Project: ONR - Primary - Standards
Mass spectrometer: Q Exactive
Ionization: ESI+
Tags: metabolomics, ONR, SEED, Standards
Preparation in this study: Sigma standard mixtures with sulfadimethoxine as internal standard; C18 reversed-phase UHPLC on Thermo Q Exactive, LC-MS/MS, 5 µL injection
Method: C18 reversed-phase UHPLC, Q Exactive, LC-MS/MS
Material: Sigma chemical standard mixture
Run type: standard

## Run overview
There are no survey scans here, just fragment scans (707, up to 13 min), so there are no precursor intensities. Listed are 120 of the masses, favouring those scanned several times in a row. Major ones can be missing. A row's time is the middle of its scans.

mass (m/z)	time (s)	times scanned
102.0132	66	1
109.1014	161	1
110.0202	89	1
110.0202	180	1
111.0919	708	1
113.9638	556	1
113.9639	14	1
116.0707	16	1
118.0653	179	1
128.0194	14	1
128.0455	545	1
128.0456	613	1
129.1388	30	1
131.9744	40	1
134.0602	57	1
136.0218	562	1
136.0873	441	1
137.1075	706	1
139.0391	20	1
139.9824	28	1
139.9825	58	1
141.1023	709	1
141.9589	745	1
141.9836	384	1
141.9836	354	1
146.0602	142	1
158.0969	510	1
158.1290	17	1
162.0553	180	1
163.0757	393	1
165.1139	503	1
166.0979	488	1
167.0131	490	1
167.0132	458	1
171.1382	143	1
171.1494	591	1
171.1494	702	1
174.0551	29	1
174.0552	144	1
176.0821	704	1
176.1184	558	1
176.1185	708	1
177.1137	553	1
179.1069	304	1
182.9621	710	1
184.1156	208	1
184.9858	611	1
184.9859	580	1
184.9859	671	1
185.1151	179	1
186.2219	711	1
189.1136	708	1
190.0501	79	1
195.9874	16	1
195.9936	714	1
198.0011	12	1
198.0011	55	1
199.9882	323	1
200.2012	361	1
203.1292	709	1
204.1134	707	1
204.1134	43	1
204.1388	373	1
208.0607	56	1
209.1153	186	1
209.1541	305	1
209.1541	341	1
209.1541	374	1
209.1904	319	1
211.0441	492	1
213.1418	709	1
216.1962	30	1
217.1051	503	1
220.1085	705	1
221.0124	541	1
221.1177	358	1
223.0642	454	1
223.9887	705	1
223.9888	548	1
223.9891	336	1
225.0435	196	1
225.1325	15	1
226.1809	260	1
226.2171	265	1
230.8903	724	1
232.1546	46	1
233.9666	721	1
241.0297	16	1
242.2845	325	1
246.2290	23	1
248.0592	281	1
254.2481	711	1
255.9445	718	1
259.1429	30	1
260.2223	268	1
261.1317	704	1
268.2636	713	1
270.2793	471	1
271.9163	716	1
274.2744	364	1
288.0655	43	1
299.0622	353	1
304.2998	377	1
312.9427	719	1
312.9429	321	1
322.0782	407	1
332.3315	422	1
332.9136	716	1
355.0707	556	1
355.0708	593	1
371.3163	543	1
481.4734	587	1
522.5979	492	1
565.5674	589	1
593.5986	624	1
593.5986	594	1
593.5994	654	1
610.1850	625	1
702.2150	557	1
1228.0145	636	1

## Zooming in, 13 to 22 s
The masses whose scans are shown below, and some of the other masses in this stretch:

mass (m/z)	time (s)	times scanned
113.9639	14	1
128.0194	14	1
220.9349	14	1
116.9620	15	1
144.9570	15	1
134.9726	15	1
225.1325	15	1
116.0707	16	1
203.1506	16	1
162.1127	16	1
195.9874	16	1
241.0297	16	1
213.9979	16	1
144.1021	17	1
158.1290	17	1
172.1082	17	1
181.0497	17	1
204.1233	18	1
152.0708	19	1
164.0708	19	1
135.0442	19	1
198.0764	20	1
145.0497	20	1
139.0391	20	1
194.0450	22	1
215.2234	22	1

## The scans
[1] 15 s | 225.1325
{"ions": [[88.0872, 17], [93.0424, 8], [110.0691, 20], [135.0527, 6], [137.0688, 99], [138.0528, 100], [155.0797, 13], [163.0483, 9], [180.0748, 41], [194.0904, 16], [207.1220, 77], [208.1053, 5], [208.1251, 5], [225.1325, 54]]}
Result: Ion C8H18N4NaO2+, likely [M+Na]+ of C8H18N4O2; structure open. Confidence 1.00.
Structure candidates for C8H18N4O2 [M+Na]+, most likely first: Symmetric dimethylarginine, CN=C(NC)NCCCC(N)C(=O)O, p=0.22; none of these, p=0.78
Assigned peaks: 225.1325 C8H18N4NaO2+ precursor; 208.1053 C8H15N3NaO2+ (NH3 lost); 207.1220 C8H16N4NaO+ (H2O lost); 194.0904 C7H13N3NaO2+ (CH5N lost); 180.0748 C6H11N3NaO2+ (C2H7N lost); 155.0797 C5H12N2NaO2+ (C3H6N2 lost); 138.0528 C5H9NNaO2+ (C3H9N3 lost); 137.0688 C5H10N2NaO+ (C3H8N2O lost); 135.0527 C5H8N2NaO+ (C3H10N2O lost); 110.0691 C3H9N3Na+; 93.0424 C3H6N2Na+; 88.0872 C3H10N3+

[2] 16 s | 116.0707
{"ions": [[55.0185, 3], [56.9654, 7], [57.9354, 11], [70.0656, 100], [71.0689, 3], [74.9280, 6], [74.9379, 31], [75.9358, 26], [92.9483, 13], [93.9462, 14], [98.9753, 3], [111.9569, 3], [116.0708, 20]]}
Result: Ion formula C5H10NO2+; adduct and structure open. Possibly formed in the source. Confidence 1.00.
Assigned peaks: 116.0708 C5H10NO2+ precursor; 70.0656 C4H8N+ (CH2O2 lost)

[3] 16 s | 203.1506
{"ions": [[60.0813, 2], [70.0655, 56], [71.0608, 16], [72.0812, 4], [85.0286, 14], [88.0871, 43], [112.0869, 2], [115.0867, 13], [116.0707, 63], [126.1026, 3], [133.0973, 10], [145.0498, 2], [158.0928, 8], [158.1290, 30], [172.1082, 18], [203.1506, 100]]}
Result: Elutes with scan 1, and the two masses fit one molecule, C8H18N4O2, as [M+Na]+ there and [M+H]+ here. C8H18N4O2, seen as [M+H]+. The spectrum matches Symmetric dimethylarginine, CN=C(NC)NCCCC(N)C(=O)O (MSI level 2). Alternative with the same formula: N,N-dimethylarginine (CN(C)C(=N)NCCCC(N)C(=O)O).
Assigned peaks: 203.1506 C8H19N4O2+ precursor; 172.1082 C7H14N3O2+ (CH5N lost); 158.1290 C7H16N3O+ (CH3NO lost); 133.0973 C5H13N2O2+ (C3H6N2 lost); 126.1026 C6H12N3+ (C2H7NO2 lost); 116.0707 C5H10NO2+ (C3H9N3 lost); 115.0867 C5H11N2O+ (C3H8N2O lost); 88.0871 C3H10N3+; 72.0812 C4H10N+; 71.0608 C3H7N2+; 70.0655 C4H8N+

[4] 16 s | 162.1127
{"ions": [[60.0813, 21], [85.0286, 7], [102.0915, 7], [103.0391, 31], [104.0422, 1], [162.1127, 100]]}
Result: Ion formula C7H16NO3+; adduct and structure open. Confidence 1.00.
Assigned peaks: 162.1127 C7H16NO3+ precursor; 103.0391 C4H7O3+ (C3H9N lost); 102.0915 C5H12NO+ (C2H4O2 lost); 85.0286 C4H5O2+; 60.0813 C3H10N+

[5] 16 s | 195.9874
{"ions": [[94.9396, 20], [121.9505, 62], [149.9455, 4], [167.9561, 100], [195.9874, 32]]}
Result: Likely inorganic or metal-containing ion. Confidence 0.80.

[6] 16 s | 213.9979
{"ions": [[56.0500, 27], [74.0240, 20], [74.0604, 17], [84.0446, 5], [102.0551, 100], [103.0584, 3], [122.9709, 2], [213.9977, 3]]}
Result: Unknown.

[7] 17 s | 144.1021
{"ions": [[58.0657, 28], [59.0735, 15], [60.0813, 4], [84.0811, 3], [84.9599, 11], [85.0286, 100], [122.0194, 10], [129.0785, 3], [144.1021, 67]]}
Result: Ion formula C7H14NO2+; adduct and structure open. Confidence 1.00. Class: Fatty Acyls.
Structure candidates for C7H14NO2 [M]+, most likely first: 4-(trimethylammonio)but-2-enoate, C[N+](C)(C)CC=CC(=O)O, p=0.49; none of these, p=0.51
Assigned peaks: 144.1021 C7H14NO2+ precursor; 85.0286 C4H5O2+ (C3H9N lost); 60.0813 C3H10N+ (C4H4O2 lost); 58.0657 C3H8N+ (C4H6O2 lost)

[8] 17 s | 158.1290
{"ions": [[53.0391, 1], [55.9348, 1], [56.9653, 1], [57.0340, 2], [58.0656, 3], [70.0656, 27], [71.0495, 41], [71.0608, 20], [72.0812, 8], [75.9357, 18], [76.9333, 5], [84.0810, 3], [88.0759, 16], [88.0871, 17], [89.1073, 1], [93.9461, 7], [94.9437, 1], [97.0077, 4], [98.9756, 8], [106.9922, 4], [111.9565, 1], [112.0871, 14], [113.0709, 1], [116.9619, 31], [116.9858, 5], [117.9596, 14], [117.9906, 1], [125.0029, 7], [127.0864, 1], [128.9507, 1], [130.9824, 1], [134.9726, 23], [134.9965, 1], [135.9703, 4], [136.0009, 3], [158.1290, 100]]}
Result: Ion formula probably C7H16N3O+. Possibly formed in the source. Confidence 0.84.
Assigned peaks: 158.1290 C7H16N3O+ precursor; 112.0871 C5H10N3+ (C2H6O lost); 88.0871 C3H10N3+ (C4H6O lost); 88.0759 C4H10NO+ (C3H6N2 lost); 84.0810 C5H10N+ (C2H6N2O lost); 72.0812 C4H10N+ (C3H6N2O lost); 71.0608 C3H7N2+ (C4H9NO lost); 71.0495 C4H7O+ (C3H9N3 lost); 70.0656 C4H8N+ (C3H8N2O lost); 58.0656 C3H8N+

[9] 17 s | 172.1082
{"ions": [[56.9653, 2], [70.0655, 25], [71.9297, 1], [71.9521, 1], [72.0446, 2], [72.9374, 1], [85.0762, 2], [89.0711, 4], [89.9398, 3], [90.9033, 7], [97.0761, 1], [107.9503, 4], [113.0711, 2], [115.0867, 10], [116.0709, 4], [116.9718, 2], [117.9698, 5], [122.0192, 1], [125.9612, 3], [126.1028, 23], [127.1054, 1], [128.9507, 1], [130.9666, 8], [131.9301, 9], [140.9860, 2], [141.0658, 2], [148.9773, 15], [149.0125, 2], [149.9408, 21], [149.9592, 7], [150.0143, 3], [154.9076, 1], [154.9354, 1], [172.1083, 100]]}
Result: Ion C7H14N3O2+, likely [M+H]+ of C7H13N3O2; structure open.

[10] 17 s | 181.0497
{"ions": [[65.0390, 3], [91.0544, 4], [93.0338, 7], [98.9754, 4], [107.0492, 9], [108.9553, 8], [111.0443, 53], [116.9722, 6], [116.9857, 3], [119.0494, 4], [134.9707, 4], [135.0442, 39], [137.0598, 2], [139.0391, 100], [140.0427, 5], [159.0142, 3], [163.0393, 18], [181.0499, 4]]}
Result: Ion formula C9H9O4+; adduct and structure open. Confidence 1.00.
Assigned peaks: 181.0499 C9H9O4+ precursor; 163.0393 C9H7O3+ (H2O lost); 139.0391 C7H7O3+ (C2H2O lost); 135.0442 C8H7O2+ (CH2O2 lost); 111.0443 C6H7O2+ (C3H2O2 lost); 107.0492 C7H7O+ (C2H2O3 lost); 93.0338 C6H5O+ (C3H4O3 lost); 91.0544 C7H7+ (C2H2O4 lost)

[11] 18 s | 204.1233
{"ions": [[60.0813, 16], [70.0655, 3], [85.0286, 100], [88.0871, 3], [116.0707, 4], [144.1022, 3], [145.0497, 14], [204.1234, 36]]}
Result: Ion formula C9H18NO4+; adduct and structure open. Confidence 1.00.
Assigned peaks: 204.1234 C9H18NO4+ precursor; 145.0497 C6H9O4+ (C3H9N lost); 85.0286 C4H5O2+; 60.0813 C3H10N+

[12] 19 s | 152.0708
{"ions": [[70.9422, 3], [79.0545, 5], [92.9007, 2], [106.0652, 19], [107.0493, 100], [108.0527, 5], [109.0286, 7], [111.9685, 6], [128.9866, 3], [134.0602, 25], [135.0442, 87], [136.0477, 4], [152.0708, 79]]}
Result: Ion formula C8H10NO2+; adduct and structure open. Confidence 1.00.
Assigned peaks: 152.0708 C8H10NO2+ precursor; 135.0442 C8H7O2+ (NH3 lost); 134.0602 C8H8NO+ (H2O lost); 109.0286 C6H5O2+ (C2H5N lost); 107.0493 C7H7O+ (CH3NO lost); 106.0652 C7H8N+ (CH2O2 lost); 79.0545 C6H7+ (C2H3NO2 lost)

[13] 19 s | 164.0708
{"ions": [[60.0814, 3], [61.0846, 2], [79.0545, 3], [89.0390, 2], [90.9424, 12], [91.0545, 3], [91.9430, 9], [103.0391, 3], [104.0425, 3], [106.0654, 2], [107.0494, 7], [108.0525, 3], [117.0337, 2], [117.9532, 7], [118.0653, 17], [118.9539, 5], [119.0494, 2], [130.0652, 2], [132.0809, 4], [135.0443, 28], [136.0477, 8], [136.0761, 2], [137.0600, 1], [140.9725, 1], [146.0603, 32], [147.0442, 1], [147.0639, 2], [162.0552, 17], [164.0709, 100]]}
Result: Ion C9H10NO2+, likely [M+H]+ of C9H9NO2; structure open. Confidence 0.86.
Assigned peaks: 164.0709 C9H10NO2+ precursor; 146.0603 C9H8NO+ (H2O lost); 136.0761 C8H10NO+ (CO lost); 135.0443 C8H7O2+ (CH3N lost); 119.0494 C8H7O+ (CH3NO lost); 118.0653 C8H8N+ (CH2O2 lost); 117.0337 C8H5O+ (CH5NO lost); 107.0494 C7H7O+ (C2H3NO lost); 106.0654 C7H8N+ (C2H2O2 lost); 91.0545 C7H7+ (C2H3NO2 lost); 89.0390 C7H5+ (C2H5NO2 lost); 79.0545 C6H7+ (C3H3NO2 lost)

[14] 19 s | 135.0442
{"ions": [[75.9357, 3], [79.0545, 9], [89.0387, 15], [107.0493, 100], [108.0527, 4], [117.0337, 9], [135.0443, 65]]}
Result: Ion formula C8H7O2+; adduct and structure open. Confidence 1.00.
Assigned peaks: 135.0443 C8H7O2+ precursor; 117.0337 C8H5O+ (H2O lost); 107.0493 C7H7O+ (CO lost); 89.0387 C7H5+ (CH2O2 lost); 79.0545 C6H7+ (C2O2 lost)

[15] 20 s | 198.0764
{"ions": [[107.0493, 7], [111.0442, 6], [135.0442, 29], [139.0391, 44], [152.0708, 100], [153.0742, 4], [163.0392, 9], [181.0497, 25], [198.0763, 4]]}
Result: Ion C9H12NO4+, likely [M+H]+ of C9H11NO4; structure open. Confidence 0.99.
Structure candidates for C9H11NO4 [M+H]+, most likely first: dopa, NC(Cc1ccc(O)c(O)c1)C(=O)O, p=0.44; none of these, p=0.56
Assigned peaks: 198.0763 C9H12NO4+ precursor; 181.0497 C9H9O4+ (NH3 lost); 163.0392 C9H7O3+ (H2O + NH3 lost); 152.0708 C8H10NO2+ (CH2O2 lost); 139.0391 C7H7O3+ (C2H5NO lost); 135.0442 C8H7O2+ (CH5NO2 lost); 111.0442 C6H7O2+ (C3H5NO2 lost); 107.0493 C7H7O+ (C2H5NO3 lost)

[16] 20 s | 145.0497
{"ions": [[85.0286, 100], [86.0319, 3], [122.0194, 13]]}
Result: Ion formula C6H9O4+; adduct and structure open. Confidence 0.95.
Assigned peaks: 85.0286 C4H5O2+ (C2H4O2 lost)

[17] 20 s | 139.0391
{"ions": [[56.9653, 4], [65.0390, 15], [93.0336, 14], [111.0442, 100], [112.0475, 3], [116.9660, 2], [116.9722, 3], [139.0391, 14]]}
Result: Ion formula C7H7O3+; adduct and structure open. Confidence 1.00.
Assigned peaks: 139.0391 C7H7O3+ precursor; 111.0442 C6H7O2+ (CO lost); 93.0336 C6H5O+ (CH2O2 lost); 65.0390 C5H5+ (C2H2O3 lost)

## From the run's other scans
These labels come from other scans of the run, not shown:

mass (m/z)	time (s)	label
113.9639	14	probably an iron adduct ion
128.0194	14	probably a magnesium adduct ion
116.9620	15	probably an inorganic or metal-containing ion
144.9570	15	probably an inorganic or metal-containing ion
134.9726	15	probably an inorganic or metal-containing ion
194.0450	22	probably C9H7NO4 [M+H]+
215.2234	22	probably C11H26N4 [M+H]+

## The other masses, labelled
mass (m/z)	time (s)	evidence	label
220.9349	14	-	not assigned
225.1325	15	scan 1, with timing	probably [M+Na]+ of the molecule that gives 203.1506 (putatively Symmetric dimethylarginine or an isomer)
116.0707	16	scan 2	C5H10NO2+
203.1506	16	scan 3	putatively Symmetric dimethylarginine or an isomer, C8H18N4O2 [M+H]+
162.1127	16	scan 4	C7H16NO3+
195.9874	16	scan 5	probably an inorganic or metal-containing ion
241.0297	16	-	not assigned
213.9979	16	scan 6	not assigned
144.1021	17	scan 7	C7H14NO2+
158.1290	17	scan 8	tentatively C7H16N3O+
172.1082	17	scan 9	probably C7H13N3O2 [M+H]+
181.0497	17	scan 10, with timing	probably [M+H-NH3]+ of the molecule that gives 198.0764 (C9H11NO4)
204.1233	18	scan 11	C9H18NO4+
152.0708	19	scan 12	C8H10NO2+
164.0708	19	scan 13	probably C9H9NO2 [M+H]+
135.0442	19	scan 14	C8H7O2+
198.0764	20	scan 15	probably C9H11NO4 [M+H]+
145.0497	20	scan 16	C6H9O4+
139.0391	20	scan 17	C7H7O3+

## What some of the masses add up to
- At 16 s, 2 masses probably come from one molecule, putatively Symmetric dimethylarginine or an isomer (C8H18N4O2): 203.1506 [M+H]+ and 225.1325 [M+Na]+.
- At 20 s, 2 masses probably come from one molecule, C9H11NO4: 198.0764 [M+H]+ and 181.0497 [M+H-NH3]+.